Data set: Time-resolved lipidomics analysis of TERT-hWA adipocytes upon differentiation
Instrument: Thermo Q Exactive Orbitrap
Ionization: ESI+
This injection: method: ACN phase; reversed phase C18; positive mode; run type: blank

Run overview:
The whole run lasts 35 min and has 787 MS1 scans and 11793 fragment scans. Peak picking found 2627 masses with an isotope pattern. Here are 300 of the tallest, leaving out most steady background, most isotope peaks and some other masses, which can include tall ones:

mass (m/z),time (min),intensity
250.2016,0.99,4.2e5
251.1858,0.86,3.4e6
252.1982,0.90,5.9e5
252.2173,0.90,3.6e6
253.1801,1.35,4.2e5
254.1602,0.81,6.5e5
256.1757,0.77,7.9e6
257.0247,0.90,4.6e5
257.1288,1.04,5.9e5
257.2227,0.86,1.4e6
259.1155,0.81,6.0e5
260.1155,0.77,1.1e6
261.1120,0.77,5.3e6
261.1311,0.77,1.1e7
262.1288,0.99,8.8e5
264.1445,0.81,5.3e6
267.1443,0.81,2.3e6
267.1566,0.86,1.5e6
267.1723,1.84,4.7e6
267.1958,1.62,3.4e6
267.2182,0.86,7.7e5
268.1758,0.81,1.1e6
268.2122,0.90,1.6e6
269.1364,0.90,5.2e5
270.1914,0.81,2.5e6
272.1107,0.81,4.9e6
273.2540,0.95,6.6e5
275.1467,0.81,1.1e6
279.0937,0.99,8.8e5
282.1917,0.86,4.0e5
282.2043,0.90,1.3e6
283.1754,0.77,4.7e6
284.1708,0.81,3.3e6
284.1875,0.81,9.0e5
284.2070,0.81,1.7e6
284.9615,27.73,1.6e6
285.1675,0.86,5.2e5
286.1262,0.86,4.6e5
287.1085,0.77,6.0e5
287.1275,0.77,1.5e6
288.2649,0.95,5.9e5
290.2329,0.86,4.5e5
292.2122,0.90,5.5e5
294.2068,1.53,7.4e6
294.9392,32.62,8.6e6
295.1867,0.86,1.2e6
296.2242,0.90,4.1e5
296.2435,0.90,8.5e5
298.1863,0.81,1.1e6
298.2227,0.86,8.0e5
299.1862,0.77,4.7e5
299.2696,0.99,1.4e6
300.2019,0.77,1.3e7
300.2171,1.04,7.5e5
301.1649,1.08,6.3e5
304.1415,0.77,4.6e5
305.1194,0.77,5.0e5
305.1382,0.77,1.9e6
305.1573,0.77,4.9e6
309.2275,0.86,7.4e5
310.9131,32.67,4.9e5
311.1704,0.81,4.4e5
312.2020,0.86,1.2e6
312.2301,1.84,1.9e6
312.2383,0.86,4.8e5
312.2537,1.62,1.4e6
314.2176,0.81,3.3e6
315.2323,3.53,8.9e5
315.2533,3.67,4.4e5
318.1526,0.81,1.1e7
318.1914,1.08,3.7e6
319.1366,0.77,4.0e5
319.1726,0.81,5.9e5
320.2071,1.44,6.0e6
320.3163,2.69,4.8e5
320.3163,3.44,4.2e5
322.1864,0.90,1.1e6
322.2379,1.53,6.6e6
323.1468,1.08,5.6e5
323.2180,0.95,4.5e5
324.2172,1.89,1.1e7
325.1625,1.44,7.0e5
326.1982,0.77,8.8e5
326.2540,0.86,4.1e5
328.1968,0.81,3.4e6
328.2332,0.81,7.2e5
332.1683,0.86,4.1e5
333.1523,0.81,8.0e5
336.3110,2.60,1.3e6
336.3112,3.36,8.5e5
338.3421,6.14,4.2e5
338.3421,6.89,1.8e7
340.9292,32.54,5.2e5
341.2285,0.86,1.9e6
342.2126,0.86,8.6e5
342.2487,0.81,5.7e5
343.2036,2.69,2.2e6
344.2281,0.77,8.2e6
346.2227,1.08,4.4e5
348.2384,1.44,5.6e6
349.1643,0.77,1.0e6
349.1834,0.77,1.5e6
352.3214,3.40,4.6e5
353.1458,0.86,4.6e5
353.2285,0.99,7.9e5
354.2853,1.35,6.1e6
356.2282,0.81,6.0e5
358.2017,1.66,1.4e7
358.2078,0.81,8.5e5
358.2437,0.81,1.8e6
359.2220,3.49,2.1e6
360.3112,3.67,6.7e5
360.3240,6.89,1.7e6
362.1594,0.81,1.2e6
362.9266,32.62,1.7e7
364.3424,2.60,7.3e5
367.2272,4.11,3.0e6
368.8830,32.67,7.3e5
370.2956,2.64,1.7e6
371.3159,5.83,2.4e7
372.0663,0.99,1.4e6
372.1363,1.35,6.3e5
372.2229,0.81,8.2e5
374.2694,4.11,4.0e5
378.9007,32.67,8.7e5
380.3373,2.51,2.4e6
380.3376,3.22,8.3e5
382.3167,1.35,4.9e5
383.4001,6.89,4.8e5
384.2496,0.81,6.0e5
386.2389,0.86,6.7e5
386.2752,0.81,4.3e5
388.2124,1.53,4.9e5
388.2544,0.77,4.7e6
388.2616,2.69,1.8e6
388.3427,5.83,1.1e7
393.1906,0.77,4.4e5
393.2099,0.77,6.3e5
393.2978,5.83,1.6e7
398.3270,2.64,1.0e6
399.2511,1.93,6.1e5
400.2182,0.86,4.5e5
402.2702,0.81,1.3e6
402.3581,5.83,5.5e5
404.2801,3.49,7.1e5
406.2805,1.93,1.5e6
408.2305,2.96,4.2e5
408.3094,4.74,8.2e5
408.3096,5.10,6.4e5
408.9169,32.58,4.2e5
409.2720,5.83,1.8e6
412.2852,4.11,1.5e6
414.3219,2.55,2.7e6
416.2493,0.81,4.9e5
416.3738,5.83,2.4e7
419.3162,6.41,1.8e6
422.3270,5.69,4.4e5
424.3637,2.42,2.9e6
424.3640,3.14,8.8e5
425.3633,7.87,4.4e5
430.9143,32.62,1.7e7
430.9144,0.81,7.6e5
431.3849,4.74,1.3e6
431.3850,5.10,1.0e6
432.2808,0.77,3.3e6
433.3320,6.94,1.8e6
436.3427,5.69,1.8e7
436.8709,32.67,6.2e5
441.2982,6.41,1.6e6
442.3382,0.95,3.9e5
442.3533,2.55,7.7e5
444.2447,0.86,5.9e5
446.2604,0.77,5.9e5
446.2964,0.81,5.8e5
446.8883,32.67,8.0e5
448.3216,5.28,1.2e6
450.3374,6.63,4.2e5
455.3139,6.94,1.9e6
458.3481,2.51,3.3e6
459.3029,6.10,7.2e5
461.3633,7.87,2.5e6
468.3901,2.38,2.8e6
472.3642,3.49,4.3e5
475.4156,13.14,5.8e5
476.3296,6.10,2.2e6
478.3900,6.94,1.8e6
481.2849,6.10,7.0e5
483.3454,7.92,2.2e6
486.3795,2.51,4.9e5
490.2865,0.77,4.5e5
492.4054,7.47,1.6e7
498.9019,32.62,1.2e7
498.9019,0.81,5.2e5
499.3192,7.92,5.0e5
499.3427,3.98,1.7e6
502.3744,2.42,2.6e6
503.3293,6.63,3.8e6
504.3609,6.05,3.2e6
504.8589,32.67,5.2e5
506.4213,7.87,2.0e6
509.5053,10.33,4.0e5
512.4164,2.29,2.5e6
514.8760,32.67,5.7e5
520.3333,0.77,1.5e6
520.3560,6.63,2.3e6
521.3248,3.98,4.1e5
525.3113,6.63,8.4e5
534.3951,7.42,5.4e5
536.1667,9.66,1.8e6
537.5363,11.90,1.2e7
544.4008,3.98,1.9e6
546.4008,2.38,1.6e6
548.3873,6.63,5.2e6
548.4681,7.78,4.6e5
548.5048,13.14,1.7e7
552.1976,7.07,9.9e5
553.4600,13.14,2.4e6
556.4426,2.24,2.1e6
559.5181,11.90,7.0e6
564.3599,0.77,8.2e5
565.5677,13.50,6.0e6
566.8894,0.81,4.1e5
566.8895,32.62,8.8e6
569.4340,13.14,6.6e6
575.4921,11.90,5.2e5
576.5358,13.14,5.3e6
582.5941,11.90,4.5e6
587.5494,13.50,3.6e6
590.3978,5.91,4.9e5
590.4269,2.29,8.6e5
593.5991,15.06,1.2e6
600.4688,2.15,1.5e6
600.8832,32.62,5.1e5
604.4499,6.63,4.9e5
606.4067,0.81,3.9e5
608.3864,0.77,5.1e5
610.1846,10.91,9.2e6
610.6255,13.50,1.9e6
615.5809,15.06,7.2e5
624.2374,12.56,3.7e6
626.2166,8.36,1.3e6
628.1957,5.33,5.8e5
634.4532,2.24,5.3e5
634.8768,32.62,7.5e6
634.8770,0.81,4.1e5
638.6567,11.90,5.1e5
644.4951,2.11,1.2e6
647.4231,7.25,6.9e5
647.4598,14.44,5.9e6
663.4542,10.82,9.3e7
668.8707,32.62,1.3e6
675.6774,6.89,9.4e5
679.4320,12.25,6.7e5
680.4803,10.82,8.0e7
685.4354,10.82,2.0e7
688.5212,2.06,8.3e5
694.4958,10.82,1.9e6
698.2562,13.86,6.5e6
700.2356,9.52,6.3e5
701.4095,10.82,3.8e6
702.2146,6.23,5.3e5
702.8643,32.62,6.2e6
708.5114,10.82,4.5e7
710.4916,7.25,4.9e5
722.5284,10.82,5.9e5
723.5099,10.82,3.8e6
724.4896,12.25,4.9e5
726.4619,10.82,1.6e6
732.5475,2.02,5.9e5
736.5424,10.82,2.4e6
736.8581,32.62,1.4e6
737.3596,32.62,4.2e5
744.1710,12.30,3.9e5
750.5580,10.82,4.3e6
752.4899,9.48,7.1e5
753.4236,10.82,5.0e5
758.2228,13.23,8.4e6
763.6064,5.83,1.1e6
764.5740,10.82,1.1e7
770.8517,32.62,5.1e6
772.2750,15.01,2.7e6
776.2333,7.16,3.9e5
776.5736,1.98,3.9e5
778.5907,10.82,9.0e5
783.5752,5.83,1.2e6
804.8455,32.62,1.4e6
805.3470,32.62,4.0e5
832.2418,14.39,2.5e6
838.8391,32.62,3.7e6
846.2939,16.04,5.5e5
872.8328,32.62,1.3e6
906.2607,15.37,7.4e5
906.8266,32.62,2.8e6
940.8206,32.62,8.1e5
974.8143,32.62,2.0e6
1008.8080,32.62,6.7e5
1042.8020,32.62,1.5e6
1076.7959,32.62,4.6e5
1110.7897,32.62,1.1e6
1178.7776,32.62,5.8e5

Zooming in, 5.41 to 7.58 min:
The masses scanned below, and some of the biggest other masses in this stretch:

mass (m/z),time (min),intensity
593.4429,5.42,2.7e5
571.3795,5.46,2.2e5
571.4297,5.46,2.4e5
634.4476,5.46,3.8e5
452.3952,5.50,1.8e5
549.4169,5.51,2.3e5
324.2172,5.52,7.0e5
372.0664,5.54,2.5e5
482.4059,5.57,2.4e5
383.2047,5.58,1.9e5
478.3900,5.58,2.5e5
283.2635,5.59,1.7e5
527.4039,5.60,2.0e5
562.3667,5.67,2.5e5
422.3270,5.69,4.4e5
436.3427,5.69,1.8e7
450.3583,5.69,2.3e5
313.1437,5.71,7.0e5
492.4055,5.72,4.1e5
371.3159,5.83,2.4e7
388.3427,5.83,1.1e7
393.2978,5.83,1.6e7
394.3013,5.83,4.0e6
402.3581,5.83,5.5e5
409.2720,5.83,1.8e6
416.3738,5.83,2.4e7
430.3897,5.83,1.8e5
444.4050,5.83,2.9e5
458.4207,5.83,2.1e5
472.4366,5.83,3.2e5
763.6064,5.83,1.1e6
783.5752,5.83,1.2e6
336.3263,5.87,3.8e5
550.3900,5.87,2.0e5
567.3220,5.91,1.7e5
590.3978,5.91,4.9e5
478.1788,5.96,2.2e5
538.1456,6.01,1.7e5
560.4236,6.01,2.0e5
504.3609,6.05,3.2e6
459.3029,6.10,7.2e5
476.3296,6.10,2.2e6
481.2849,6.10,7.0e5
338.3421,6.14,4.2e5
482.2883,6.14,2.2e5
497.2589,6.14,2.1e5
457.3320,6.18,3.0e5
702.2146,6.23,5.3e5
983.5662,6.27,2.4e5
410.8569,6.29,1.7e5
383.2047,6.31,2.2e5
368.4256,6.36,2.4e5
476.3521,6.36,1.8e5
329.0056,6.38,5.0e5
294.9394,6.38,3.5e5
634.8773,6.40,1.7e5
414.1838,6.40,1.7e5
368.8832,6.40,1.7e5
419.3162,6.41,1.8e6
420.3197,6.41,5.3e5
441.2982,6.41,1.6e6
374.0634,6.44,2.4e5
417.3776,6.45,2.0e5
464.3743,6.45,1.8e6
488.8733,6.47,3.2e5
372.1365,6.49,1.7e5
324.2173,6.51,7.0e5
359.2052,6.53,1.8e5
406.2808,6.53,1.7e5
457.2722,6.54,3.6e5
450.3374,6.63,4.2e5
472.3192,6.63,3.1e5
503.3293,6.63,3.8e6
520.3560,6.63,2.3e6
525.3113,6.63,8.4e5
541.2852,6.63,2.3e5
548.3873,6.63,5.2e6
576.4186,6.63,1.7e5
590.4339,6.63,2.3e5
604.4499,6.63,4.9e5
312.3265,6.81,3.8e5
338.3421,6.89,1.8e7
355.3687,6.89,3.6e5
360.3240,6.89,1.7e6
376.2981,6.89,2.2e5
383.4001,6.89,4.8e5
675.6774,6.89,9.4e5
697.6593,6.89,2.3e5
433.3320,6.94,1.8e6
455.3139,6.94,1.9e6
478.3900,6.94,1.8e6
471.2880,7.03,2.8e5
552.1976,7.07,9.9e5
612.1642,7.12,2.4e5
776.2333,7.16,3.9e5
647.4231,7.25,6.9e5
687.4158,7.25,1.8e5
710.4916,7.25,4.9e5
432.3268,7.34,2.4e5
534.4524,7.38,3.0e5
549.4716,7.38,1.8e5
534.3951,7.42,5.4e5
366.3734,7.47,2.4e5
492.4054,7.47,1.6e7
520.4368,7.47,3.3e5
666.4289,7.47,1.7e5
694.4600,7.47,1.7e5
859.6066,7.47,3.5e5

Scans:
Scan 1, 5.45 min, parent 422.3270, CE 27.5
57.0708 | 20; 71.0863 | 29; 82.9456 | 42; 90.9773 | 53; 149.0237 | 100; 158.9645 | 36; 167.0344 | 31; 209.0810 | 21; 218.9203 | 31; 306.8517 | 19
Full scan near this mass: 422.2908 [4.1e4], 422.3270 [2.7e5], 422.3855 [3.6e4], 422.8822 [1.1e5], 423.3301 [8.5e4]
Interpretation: Likely formula C25H40O4 ([M+NH4]+, ion C25H44NO4+). Much of the strong signal is not assigned to this ion.

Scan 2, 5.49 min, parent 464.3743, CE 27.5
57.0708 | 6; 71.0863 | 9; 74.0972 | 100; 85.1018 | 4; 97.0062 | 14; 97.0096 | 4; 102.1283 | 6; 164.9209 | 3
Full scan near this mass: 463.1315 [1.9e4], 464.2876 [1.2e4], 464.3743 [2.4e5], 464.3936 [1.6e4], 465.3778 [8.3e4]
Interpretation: Ion formula probably C28H50NO4+. Estimated probability 0.81.
Annotated peaks: 57.0708 C4H9+; 71.0863 C5H11+; 85.1018 C6H13+

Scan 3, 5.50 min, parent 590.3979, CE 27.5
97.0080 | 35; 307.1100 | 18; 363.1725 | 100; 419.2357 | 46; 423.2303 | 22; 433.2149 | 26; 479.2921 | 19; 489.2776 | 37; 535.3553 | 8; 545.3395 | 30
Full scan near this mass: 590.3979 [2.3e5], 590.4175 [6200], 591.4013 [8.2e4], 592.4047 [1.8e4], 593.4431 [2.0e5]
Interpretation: Mass differences fit C2H7N to 545.3395. Tentative formulas, best first: C34H57NO5P+, score 0.48. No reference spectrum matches.

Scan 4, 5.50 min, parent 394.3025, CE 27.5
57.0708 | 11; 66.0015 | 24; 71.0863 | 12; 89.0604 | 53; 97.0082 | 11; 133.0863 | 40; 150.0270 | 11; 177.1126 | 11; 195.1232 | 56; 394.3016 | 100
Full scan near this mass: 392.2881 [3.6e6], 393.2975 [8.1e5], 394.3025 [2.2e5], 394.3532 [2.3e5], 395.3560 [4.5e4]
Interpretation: Small ions: 133.0863 C6H13O3+, 89.0604 C4H9O2+. Often a marker: 133.0863 (polyethylene glycol unit), 89.0604 (polyethylene glycol unit); isomers are possible. No confident formula. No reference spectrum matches. The spectrum may be mixed.

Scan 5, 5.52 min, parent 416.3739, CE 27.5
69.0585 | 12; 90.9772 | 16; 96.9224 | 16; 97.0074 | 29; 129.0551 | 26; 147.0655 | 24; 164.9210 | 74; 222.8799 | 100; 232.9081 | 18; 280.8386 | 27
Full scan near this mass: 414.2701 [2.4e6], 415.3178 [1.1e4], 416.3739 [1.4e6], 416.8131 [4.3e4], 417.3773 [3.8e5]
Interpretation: Ion formula probably C24H50NO4+. This scan alone may not settle the call. Much of the strong signal is not assigned to this ion.

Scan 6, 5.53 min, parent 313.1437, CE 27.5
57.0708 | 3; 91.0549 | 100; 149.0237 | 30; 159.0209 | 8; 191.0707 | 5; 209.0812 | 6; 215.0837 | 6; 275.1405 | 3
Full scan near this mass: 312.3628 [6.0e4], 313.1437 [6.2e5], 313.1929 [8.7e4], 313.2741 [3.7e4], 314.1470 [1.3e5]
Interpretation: [M+H]+ of C19H20O4; probably Benzyl butyl phthalate, CCCCOC(=O)c1ccccc1C(=O)OCc1ccccc1 or a near isomer. Estimated probability 0.83.
Annotated peaks: 91.0549 C7H7+; 149.0237 C8H5O3+; 191.0707 C11H11O3+; 209.0812 C11H13O4+

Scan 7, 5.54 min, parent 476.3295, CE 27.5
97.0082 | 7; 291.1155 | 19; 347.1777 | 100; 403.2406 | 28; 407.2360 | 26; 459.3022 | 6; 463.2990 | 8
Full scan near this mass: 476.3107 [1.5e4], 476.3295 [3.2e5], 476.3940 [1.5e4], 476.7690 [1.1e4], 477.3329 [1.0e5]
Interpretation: [M+NH4]+ of C28H43O3P; best candidate, uncertain: bis(2,4-ditert-butylphenyl) hydrogen phosphite, CC(C)(C)c1ccc(OP(O)Oc2ccc(C(C)(C)C)cc2C(C)(C)C)c(C(C)(C)C)c1. Estimated probability 0.56.
Possible structures for C28H43O3P [M+NH4]+ (probability): 56% bis(2,4-ditert-butylphenyl) hydrogen phosphite, CC(C)(C)c1ccc(OP(O)Oc2ccc(C(C)(C)C)cc2C(C)(C)C)c(C(C)(C)C)c1; 44% none of these
Annotated peaks: 291.1155 C16H20O3P+; 347.1777 C20H28O3P+; 403.2406 C24H36O3P+; 459.3022 C28H44O3P+

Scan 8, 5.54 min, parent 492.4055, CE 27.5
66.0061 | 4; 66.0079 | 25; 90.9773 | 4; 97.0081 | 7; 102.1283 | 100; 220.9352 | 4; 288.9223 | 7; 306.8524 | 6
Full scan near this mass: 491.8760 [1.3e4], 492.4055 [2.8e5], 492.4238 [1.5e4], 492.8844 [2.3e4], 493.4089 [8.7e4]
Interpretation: Ion formula probably C30H54NO4+. Estimated probability 0.82.
Annotated peaks: 102.1283 C6H16N+

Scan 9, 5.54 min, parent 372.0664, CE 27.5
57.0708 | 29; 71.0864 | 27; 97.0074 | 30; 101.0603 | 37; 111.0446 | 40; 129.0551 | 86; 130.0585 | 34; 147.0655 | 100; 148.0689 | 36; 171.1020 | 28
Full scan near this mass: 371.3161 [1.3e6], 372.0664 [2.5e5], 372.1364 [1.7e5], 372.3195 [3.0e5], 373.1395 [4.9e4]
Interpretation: Small ions: 171.1020 C9H15O3+, 147.0655 C6H11O4+, 129.0551 C6H9O3+, 111.0446 C6H7O2+, 101.0603 C5H9O2+. No confident formula. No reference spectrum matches. The spectrum may be mixed.

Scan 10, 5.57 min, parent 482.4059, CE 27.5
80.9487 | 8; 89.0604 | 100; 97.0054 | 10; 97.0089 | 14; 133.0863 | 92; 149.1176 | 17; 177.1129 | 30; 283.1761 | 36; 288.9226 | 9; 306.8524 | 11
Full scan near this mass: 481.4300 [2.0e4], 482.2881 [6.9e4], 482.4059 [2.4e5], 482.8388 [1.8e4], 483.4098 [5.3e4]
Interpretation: Likely formula C25H52O7 ([M+NH4]+, ion C25H56NO7+). Estimated probability 0.87. Likely class: Organooxygen compounds.
Possible structures for C25H52O7 [M+NH4]+ (probability): 27% CCCCCCCCCCCCCOCCOCCOCCOCCOCCOCCO; 8% CCCCCCCCCCCC(C)OCCOCCOCCOCCOCCOCCO (in silico); 65% none of these
Annotated peaks: 149.1176 C7H17O3+; 283.1761 C12H27O7+

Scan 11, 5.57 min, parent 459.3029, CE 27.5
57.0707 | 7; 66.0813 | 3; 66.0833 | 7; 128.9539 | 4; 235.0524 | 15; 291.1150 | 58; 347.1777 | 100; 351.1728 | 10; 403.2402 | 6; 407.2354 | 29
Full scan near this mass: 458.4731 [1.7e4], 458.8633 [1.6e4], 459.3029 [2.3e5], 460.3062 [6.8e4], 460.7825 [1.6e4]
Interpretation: Elutes with scan 7, and together they fit one molecule, C28H43O3P, as [M+NH4]+ there and [M+H]+ here. [M+H]+ of C28H43O3P; best candidate, uncertain: bis(2,4-ditert-butylphenyl) hydrogen phosphite, CC(C)(C)c1ccc(OP(O)Oc2ccc(C(C)(C)C)cc2C(C)(C)C)c(C(C)(C)C)c1. Estimated probability 0.60.
Possible structures for C28H43O3P [M+H]+ (probability): 60% bis(2,4-ditert-butylphenyl) hydrogen phosphite, CC(C)(C)c1ccc(OP(O)Oc2ccc(C(C)(C)C)cc2C(C)(C)C)c(C(C)(C)C)c1; 40% none of these
Annotated peaks: 57.0707 C4H9+; 235.0524 C12H12O3P+; 291.1150 C16H20O3P+; 347.1777 C20H28O3P+; 403.2402 C24H36O3P+

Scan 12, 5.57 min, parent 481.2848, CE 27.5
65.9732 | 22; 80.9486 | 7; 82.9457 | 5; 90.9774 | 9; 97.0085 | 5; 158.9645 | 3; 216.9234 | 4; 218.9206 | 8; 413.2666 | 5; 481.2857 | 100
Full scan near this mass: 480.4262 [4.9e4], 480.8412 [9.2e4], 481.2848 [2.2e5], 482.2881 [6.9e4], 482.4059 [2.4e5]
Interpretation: Comes out with scan 7, and together they fit one molecule, C28H43O3P, as [M+NH4]+ there and [M+Na]+ here. That would make the ion C28H43NaO3P+.

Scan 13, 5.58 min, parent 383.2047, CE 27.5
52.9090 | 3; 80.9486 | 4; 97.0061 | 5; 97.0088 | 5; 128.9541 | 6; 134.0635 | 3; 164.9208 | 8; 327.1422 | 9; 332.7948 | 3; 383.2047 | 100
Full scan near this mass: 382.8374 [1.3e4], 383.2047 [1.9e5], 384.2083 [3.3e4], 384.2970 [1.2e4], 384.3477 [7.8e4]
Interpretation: Composition C18H32NaO7+; not identified further. This scan alone may not settle the call.

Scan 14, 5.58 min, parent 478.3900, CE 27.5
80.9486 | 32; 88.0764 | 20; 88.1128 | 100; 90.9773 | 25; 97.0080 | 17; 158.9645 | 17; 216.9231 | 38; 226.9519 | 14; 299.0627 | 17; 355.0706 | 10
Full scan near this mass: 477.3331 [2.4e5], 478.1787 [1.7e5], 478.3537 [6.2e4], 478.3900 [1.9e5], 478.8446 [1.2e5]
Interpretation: Ion formula probably C29H52NO4+. This scan alone may not settle the call. Much of the strong signal is not assigned to this ion. The spectrum may be mixed.

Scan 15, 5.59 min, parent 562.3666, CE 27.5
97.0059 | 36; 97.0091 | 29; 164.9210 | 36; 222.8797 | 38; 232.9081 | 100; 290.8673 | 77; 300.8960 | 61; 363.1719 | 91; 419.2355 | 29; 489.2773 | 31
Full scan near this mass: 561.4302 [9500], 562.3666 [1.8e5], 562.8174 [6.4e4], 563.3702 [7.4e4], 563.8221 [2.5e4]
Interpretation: No confident formula. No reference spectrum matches.

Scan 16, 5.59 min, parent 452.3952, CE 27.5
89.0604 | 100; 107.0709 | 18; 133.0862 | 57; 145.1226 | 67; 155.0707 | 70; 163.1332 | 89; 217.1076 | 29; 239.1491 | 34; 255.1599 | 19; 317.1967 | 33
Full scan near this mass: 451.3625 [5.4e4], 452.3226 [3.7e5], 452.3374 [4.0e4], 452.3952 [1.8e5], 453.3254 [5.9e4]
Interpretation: Likely formula C24H50O6 ([M+NH4]+, ion C24H54NO6+). Estimated probability 0.79. The spectrum may be mixed.
Possible structures for C24H50O6 [M+NH4]+ (probability): 19% CCCCCCCCCCCCCCOCCOCCOCCOCCOCCO; 9% CCCCCCCCCCOCCOCCOCCOCCOCCOCCCC; 72% none of these
Annotated peaks: 107.0709 C4H11O3+; 145.1226 C8H17O2+; 155.0707 C8H11O3+; 163.1332 C8H19O3+; 239.1491 C10H23O6+

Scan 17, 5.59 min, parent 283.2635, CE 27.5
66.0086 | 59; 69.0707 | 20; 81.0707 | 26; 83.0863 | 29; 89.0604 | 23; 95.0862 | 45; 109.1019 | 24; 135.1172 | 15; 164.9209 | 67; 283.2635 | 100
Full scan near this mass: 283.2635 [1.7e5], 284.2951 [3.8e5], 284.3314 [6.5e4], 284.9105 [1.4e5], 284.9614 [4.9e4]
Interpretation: Likely formula C18H34O2 ([M+H]+, ion C18H35O2+). Estimated probability 0.91.
Annotated peaks: 69.0707 C5H9+; 81.0707 C6H9+; 83.0863 C6H11+; 95.0862 C7H11+; 109.1019 C8H13+; 135.1172 C10H15+; 283.2635 precursor

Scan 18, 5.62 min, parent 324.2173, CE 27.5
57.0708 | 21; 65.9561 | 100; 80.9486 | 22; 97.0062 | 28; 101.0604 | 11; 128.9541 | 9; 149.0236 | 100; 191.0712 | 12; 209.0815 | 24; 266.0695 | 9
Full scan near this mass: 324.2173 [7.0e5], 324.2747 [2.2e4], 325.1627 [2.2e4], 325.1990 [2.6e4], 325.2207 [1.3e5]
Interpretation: Likely formula C18H26O4 ([M+NH4]+, ion C18H30NO4+).

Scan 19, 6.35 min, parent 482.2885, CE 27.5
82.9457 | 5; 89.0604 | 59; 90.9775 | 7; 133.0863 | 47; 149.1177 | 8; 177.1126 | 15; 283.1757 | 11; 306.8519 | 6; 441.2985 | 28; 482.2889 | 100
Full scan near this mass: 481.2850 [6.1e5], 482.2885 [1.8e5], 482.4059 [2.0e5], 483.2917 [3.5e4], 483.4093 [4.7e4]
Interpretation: Small ions: 149.1177 C7H17O3+, 133.0863 C6H13O3+. Often a marker: 133.0863 (polyethylene glycol unit); isomers are possible. No confident formula. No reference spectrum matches. The spectrum may be mixed.

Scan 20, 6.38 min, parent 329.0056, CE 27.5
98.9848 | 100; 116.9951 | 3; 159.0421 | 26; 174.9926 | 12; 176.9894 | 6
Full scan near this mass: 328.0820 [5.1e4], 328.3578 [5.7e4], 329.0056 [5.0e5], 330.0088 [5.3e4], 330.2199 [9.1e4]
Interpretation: Ion formula probably C9H19Cl3O4P+. The selected precursor is its M+2 isotope peak.

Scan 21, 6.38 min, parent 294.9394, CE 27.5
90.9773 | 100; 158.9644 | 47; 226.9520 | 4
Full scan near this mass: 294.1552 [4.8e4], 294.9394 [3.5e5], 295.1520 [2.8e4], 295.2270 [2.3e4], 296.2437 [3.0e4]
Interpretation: Likely salt cluster ion. Estimated probability 0.80.

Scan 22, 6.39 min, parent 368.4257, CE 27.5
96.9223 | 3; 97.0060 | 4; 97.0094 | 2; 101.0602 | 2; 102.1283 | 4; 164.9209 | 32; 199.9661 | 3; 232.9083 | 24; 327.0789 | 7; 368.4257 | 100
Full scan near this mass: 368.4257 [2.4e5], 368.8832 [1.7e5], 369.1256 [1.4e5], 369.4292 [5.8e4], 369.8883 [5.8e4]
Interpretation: Ion formula probably C25H54N+.

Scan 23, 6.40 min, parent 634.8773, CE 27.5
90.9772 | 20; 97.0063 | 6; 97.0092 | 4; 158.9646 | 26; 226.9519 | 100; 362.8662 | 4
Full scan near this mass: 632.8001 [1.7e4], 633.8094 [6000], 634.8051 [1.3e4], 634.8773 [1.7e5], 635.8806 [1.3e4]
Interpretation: Likely salt cluster ion. Estimated probability 0.80.

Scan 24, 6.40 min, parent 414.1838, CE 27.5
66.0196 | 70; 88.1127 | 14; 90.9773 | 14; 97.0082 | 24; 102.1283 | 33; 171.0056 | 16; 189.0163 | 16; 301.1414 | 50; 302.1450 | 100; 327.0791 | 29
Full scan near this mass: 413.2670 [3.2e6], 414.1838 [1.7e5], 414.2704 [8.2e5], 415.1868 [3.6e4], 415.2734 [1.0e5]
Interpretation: Small ions: 102.1283 C6H16N+, 88.1127 C5H14N+. No confident formula. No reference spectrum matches. The spectrum may be mixed.

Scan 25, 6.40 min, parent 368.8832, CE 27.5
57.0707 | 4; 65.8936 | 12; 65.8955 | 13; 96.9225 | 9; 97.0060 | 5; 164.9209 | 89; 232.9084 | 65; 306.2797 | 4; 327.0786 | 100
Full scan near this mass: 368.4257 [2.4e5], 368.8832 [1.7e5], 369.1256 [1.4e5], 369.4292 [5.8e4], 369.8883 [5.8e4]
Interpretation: Likely inorganic or metal-containing ion. Estimated probability 0.80. The spectrum may be mixed.

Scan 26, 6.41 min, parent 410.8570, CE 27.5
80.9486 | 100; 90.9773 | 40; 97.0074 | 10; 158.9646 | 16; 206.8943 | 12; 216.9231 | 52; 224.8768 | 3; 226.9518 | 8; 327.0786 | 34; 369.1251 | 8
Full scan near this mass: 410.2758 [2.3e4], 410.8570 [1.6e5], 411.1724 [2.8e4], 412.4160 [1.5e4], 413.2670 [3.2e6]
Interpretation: Likely inorganic or metal-containing ion. Estimated probability 0.80.

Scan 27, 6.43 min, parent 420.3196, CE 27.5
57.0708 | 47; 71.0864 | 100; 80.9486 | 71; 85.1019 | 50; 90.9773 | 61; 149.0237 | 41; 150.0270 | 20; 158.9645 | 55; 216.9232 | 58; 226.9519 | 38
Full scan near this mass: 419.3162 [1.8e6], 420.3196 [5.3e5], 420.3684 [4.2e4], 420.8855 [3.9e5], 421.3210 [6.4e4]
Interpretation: Composition C26H43O4+; not identified further. The selected precursor is its M+1 isotope peak.

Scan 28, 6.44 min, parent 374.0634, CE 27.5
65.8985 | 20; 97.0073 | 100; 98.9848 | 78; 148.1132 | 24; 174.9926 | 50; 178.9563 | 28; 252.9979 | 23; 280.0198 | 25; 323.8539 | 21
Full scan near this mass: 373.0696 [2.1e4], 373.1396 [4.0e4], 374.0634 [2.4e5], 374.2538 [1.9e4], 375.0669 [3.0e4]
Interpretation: Likely inorganic or metal-containing ion. This scan alone may not settle the call. Estimated probability 0.78.

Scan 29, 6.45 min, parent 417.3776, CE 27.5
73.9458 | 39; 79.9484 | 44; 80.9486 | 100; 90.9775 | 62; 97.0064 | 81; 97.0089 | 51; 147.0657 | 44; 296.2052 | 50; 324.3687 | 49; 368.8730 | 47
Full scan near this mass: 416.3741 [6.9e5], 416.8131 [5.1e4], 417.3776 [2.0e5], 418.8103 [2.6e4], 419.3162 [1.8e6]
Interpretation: Ion formula probably C24H50NO4+. The selected precursor is its M+1 isotope peak.

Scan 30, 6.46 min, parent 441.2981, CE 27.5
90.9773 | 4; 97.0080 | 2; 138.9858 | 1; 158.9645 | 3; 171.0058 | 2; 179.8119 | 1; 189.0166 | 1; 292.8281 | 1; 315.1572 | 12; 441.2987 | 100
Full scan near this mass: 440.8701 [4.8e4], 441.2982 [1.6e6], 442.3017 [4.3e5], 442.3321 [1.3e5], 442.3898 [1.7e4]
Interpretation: [M+Na]+ of C26H42O4; probably Diisononyl phthalate, CC(C)CCCCCCOC(=O)c1ccccc1C(=O)OCCCCCCC(C)C or a near isomer. Estimated probability 0.72.
Annotated peaks: 189.0166 C8H6NaO4+; 315.1572 C17H24NaO4+; 441.2987 precursor

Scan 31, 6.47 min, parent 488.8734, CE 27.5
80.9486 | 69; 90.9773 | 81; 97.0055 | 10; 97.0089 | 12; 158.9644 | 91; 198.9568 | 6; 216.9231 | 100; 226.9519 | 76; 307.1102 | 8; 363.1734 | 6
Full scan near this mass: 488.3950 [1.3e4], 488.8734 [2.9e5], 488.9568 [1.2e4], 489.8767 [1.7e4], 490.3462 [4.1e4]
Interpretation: Likely inorganic or metal-containing ion. Estimated probability 0.80.

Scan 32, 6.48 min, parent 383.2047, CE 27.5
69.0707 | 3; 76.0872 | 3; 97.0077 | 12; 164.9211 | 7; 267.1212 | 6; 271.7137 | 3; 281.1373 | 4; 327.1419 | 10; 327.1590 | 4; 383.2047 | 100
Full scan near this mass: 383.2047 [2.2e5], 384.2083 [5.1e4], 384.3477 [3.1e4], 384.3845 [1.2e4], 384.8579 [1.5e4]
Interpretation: Composition C18H32NaO7+; not identified further. This scan alone may not settle the call.

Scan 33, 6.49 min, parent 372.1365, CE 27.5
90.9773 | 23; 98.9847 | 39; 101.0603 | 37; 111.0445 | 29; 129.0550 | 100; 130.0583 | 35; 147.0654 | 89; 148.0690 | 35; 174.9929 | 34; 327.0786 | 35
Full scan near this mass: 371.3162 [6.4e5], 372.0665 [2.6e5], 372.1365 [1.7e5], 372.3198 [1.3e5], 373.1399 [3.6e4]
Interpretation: Mass differences fit C2H7N to 327.0786. Small ions: 147.0654 C6H11O4+, 129.0550 C6H9O3+, 111.0445 C6H7O2+, 101.0603 C5H9O2+. No confident formula. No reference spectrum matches. The spectrum may be mixed.

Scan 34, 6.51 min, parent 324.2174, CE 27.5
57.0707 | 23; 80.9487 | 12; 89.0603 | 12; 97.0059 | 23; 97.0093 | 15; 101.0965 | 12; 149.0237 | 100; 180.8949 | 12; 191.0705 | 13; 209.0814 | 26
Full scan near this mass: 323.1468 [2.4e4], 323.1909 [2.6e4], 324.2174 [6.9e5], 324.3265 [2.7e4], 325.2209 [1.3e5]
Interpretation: Likely formula C18H26O4 ([M+NH4]+, ion C18H30NO4+). Estimated probability 0.88. Likely class: Benzene and substituted derivatives. This scan alone may not settle the call.
Annotated peaks: 57.0707 C4H9+; 101.0965 C6H13O+; 149.0237 C8H5O3+; 209.0814 C11H13O4+

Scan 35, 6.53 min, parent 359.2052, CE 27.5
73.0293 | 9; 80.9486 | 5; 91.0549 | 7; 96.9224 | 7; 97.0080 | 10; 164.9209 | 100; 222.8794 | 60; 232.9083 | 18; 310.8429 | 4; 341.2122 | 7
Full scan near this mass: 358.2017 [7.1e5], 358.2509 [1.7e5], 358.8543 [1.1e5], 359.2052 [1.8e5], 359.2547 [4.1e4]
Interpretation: Ion formula probably C21H28NO4+. The selected precursor is its M+1 isotope peak. The spectrum may be mixed.

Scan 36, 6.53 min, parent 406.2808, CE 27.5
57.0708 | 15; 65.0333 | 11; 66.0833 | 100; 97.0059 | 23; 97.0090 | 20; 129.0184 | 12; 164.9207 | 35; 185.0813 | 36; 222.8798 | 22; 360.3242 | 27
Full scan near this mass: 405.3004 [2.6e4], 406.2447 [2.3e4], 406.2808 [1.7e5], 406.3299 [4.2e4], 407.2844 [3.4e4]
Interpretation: Ion formula probably C20H40NO7+. The call may need more than this one scan. Much of the strong signal is not assigned to this ion.

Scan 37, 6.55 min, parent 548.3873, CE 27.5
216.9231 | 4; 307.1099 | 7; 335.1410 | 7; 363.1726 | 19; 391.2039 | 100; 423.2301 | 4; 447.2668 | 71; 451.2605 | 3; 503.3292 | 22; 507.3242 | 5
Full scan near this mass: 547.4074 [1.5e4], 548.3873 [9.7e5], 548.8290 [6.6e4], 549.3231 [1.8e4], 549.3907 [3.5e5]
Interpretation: Mass differences fit C2H7N to 503.3292. Tentative formulas, best first: C32H55NO4P+, score 0.58. Assuming C32H55NO4P+: fragments: 503.3292 C30H48O4P+, 447.2668 C26H40O4P+, 391.2039 C22H32O4P+, 363.1726 C20H28O4P+, 335.1410 C18H24O4P+, 307.1099 C16H20O4P+. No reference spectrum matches.

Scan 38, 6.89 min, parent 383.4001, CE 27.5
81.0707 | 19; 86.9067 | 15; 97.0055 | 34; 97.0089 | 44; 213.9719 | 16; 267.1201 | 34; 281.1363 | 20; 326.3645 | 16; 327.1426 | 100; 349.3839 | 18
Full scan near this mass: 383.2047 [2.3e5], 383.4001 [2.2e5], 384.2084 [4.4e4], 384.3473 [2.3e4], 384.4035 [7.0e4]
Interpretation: No confident formula. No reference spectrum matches. The spectrum may be mixed.

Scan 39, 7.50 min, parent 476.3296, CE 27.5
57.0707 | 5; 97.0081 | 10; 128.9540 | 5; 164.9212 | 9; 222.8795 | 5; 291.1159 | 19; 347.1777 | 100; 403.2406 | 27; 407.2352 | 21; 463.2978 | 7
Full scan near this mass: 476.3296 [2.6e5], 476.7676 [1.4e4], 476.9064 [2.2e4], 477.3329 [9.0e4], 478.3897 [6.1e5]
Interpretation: [M+NH4]+ of C28H43O3P; best candidate, uncertain: bis(2,4-ditert-butylphenyl) hydrogen phosphite, CC(C)(C)c1ccc(OP(O)Oc2ccc(C(C)(C)C)cc2C(C)(C)C)c(C(C)(C)C)c1. Estimated probability 0.56.
Possible structures for C28H43O3P [M+NH4]+ (probability): 56% bis(2,4-ditert-butylphenyl) hydrogen phosphite, CC(C)(C)c1ccc(OP(O)Oc2ccc(C(C)(C)C)cc2C(C)(C)C)c(C(C)(C)C)c1; 44% none of these
Annotated peaks: 57.0707 C4H9+; 291.1159 C16H20O3P+; 347.1777 C20H28O3P+; 403.2406 C24H36O3P+

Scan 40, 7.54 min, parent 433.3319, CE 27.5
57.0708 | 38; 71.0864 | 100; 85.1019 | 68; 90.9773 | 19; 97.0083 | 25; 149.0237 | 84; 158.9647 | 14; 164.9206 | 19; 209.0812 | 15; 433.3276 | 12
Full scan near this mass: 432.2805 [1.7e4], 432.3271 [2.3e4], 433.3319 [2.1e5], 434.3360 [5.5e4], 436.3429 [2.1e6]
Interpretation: [M+H]+ of C27H44O4; a weak lead is 1-O-decyl 2-O-(7-methyloctyl) benzene-1,2-dicarboxylate, CCCCCCCCCCOC(=O)c1ccccc1C(=O)OCCCCCCC(C)C or something close to it. This scan alone may not settle the call. Estimated probability 0.51.
Annotated peaks: 57.0708 C4H9+; 71.0864 C5H11+; 85.1019 C6H13+; 149.0237 C8H5O3+; 209.0812 C11H13O4+; 433.3276 precursor

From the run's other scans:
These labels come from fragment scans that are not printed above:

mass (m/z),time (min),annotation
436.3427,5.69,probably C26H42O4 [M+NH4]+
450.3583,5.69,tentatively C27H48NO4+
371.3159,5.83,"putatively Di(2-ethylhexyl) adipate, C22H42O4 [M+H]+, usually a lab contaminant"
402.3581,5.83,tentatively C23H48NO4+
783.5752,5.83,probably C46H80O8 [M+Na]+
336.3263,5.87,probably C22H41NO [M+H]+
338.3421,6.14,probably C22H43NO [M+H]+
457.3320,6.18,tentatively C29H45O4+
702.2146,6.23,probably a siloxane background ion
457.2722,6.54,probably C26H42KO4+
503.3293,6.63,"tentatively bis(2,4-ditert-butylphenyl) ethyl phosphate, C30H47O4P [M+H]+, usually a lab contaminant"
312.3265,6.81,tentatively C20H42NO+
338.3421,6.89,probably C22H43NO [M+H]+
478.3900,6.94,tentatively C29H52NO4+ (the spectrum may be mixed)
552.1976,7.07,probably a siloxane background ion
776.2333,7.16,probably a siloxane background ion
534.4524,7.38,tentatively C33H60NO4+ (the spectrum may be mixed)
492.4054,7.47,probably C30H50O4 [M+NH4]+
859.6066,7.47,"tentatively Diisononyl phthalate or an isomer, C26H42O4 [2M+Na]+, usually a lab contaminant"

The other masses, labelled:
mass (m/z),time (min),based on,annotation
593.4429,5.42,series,"likely an ethoxylated polymer, one of a series 44.026 Da apart in neutral mass"
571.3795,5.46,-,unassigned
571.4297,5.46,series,"likely an ethoxylated polymer, one of a series 44.026 Da apart in neutral mass"
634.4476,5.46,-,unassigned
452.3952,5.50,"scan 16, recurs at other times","probably C24H50O6 [M+NH4]+ (the spectrum may be mixed) (perhaps background, or a peak's tail)"
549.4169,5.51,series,"likely an ethoxylated polymer, one of a series 44.026 Da apart in neutral mass"
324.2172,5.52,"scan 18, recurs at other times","probably C18H26O4 [M+NH4]+ (perhaps background, or a peak's tail)"
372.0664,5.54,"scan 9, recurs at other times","unassigned (perhaps background, or a peak's tail)"
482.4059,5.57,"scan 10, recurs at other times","probably C25H52O7 [M+NH4]+ (perhaps background, or a peak's tail)"
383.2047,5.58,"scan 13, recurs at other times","probably C18H32NaO7+ (perhaps background, or a peak's tail)"
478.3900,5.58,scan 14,tentatively C29H52NO4+ (the spectrum may be mixed)
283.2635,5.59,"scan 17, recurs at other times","probably C18H34O2 [M+H]+ (perhaps background, or a peak's tail)"
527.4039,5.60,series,"likely an ethoxylated polymer, one of a series 44.026 Da apart in neutral mass"
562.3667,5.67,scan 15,unassigned
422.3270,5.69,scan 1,probably C25H40O4 [M+NH4]+ (the spectrum may be mixed)
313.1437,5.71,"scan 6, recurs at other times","likely Benzyl butyl phthalate or an isomer, C19H20O4 [M+H]+, usually a lab contaminant (perhaps background, or a peak's tail)"
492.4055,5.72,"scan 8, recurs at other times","tentatively C30H54NO4+ (perhaps background, or a peak's tail)"
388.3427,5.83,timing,"probably [M+NH4]+ of the molecule that gives 371.3159 (putatively Di(2-ethylhexyl) adipate), usually a lab contaminant"
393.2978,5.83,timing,"probably [M+Na]+ of the molecule that gives 371.3159 (putatively Di(2-ethylhexyl) adipate), usually a lab contaminant"
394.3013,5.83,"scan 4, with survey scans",probably an isotope peak of 393.2978
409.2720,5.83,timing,"probably [M+K]+ of the molecule that gives 371.3159 (putatively Di(2-ethylhexyl) adipate), usually a lab contaminant"
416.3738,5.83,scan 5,tentatively C24H50NO4+ (the spectrum may be mixed)
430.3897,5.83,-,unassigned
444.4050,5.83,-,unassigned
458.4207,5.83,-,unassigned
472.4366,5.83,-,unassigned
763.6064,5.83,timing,"probably [2M+Na]+ of the molecule that gives 371.3159 (putatively Di(2-ethylhexyl) adipate), usually a lab contaminant"
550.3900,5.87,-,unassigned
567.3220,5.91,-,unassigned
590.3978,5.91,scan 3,unassigned
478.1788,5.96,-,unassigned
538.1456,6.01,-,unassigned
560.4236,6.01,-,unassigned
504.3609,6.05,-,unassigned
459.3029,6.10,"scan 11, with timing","probably [M+H]+ of the molecule that gives 476.3296 (C28H43O3P), usually a lab contaminant"
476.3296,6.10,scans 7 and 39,"tentatively bis(2,4-ditert-butylphenyl) hydrogen phosphite, C28H43O3P [M+NH4]+, usually a lab contaminant"
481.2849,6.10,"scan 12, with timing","probably [M+Na]+ of the molecule that gives 476.3296 (C28H43O3P), usually a lab contaminant"
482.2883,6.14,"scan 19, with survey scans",probably an isotope peak of 481.2849
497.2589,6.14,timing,"probably [M+K]+ of the molecule that gives 476.3296 (C28H43O3P), usually a lab contaminant"
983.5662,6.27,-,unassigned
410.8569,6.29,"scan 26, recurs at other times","probably an inorganic or metal-containing ion (perhaps background, or a peak's tail)"
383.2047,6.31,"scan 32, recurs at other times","probably C18H32NaO7+ (perhaps background, or a peak's tail)"
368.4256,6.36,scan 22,tentatively C25H54N+
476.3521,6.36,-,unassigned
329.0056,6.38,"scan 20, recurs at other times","perhaps an isotope peak of C9H19Cl3O4P+ (perhaps background, or a peak's tail)"
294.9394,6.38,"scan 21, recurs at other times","probably a salt cluster ion (perhaps background, or a peak's tail)"
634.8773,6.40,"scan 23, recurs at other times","probably a salt cluster ion (perhaps background, or a peak's tail)"
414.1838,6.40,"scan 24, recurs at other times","unassigned (perhaps background, or a peak's tail)"
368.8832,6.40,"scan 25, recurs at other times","probably an inorganic or metal-containing ion (perhaps background, or a peak's tail)"
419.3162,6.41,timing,"probably [M+H]+ of the molecule that gives 441.2982 (likely Diisononyl phthalate or an isomer), usually a lab contaminant"
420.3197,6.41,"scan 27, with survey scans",probably an isotope peak of 419.3162
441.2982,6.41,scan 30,"likely Diisononyl phthalate or an isomer, C26H42O4 [M+Na]+, usually a lab contaminant"
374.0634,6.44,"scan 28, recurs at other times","probably an inorganic or metal-containing ion (perhaps background, or a peak's tail)"
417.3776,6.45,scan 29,perhaps an isotope peak of C24H50NO4+
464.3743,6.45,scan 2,tentatively C28H50NO4+
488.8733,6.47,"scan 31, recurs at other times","probably an inorganic or metal-containing ion (perhaps background, or a peak's tail)"
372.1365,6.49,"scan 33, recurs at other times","unassigned (perhaps background, or a peak's tail)"
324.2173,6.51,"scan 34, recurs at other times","probably C18H26O4 [M+NH4]+ (perhaps background, or a peak's tail)"
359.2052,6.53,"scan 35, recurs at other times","perhaps an isotope peak of C21H28NO4+ (perhaps background, or a peak's tail)"
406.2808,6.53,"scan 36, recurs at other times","tentatively C20H40NO7+ (the spectrum may be mixed) (perhaps background, or a peak's tail)"
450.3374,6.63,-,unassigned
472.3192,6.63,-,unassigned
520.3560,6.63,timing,"probably [M+NH4]+ of the molecule that gives 503.3293 (tentatively bis(2,4-ditert-butylphenyl) ethyl phosphate), usually a lab contaminant"
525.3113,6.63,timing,"probably [M+Na]+ of the molecule that gives 503.3293 (tentatively bis(2,4-ditert-butylphenyl) ethyl phosphate), usually a lab contaminant"
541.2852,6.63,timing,"probably [M+K]+ of the molecule that gives 503.3293 (tentatively bis(2,4-ditert-butylphenyl) ethyl phosphate), usually a lab contaminant"
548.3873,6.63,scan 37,unassigned
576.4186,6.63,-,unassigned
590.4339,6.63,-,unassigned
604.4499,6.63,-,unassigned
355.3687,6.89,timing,probably [M+NH4]+ of the molecule that gives 338.3421 (C22H43NO)
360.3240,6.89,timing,probably [M+Na]+ of the molecule that gives 338.3421 (C22H43NO)
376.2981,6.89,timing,probably [M+K]+ of the molecule that gives 338.3421 (C22H43NO)
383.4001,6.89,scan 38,unassigned
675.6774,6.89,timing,probably [2M+H]+ of the molecule that gives 338.3421 (C22H43NO)
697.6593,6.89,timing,probably [2M+Na]+ of the molecule that gives 338.3421 (C22H43NO)
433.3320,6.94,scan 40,"tentatively 1-O-decyl 2-O-(7-methyloctyl) benzene-1,2-dicarboxylate or an isomer, C27H44O4 [M+H]+, usually a lab contaminant"
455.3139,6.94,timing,"probably [M+Na]+ of the molecule that gives 433.3320 (C27H44O4), usually a lab contaminant"
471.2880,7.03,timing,"probably [M+K]+ of the molecule that gives 433.3320 (C27H44O4), usually a lab contaminant"
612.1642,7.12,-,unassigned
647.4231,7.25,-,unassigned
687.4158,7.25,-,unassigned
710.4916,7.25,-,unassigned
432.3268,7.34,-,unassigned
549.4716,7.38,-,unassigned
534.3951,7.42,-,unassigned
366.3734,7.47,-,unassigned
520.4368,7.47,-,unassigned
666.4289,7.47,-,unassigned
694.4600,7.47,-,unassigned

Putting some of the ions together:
- At 5.83 min, 5 masses probably come from one molecule, putatively Di(2-ethylhexyl) adipate (C22H42O4), usually a lab contaminant: 371.3159 [M+H]+, 393.2978 [M+Na]+, 388.3427 [M+NH4]+, 409.2720 [M+K]+ and 763.6064 [2M+Na]+.
- At 6.10 min, 4 masses probably come from one molecule, tentatively bis(2,4-ditert-butylphenyl) hydrogen phosphite (C28H43O3P), usually a lab contaminant: 476.3296 [M+NH4]+, 459.3029 [M+H]+, 481.2849 [M+Na]+ and 497.2589 [M+K]+.
- At 6.41 min, 2 masses probably come from one molecule, likely Diisononyl phthalate or an isomer (C26H42O4), usually a lab contaminant: 441.2982 [M+Na]+ and 419.3162 [M+H]+.
- At 6.63 min, 4 masses probably come from one molecule, tentatively bis(2,4-ditert-butylphenyl) ethyl phosphate (C30H47O4P), usually a lab contaminant: 503.3293 [M+H]+, 525.3113 [M+Na]+, 520.3560 [M+NH4]+ and 541.2852 [M+K]+.
- At 6.89 min, 6 masses probably come from one molecule, C22H43NO: 338.3421 [M+H]+, 360.3240 [M+Na]+, 355.3687 [M+NH4]+, 376.2981 [M+K]+, 675.6774 [2M+H]+ and 697.6593 [2M+Na]+.
- At 6.94 min, 3 masses probably come from one molecule, tentatively 1-O-decyl 2-O-(7-methyloctyl) benzene-1,2-dicarboxylate or an isomer (C27H44O4), usually a lab contaminant: 433.3320 [M+H]+, 455.3139 [M+Na]+ and 471.2880 [M+K]+.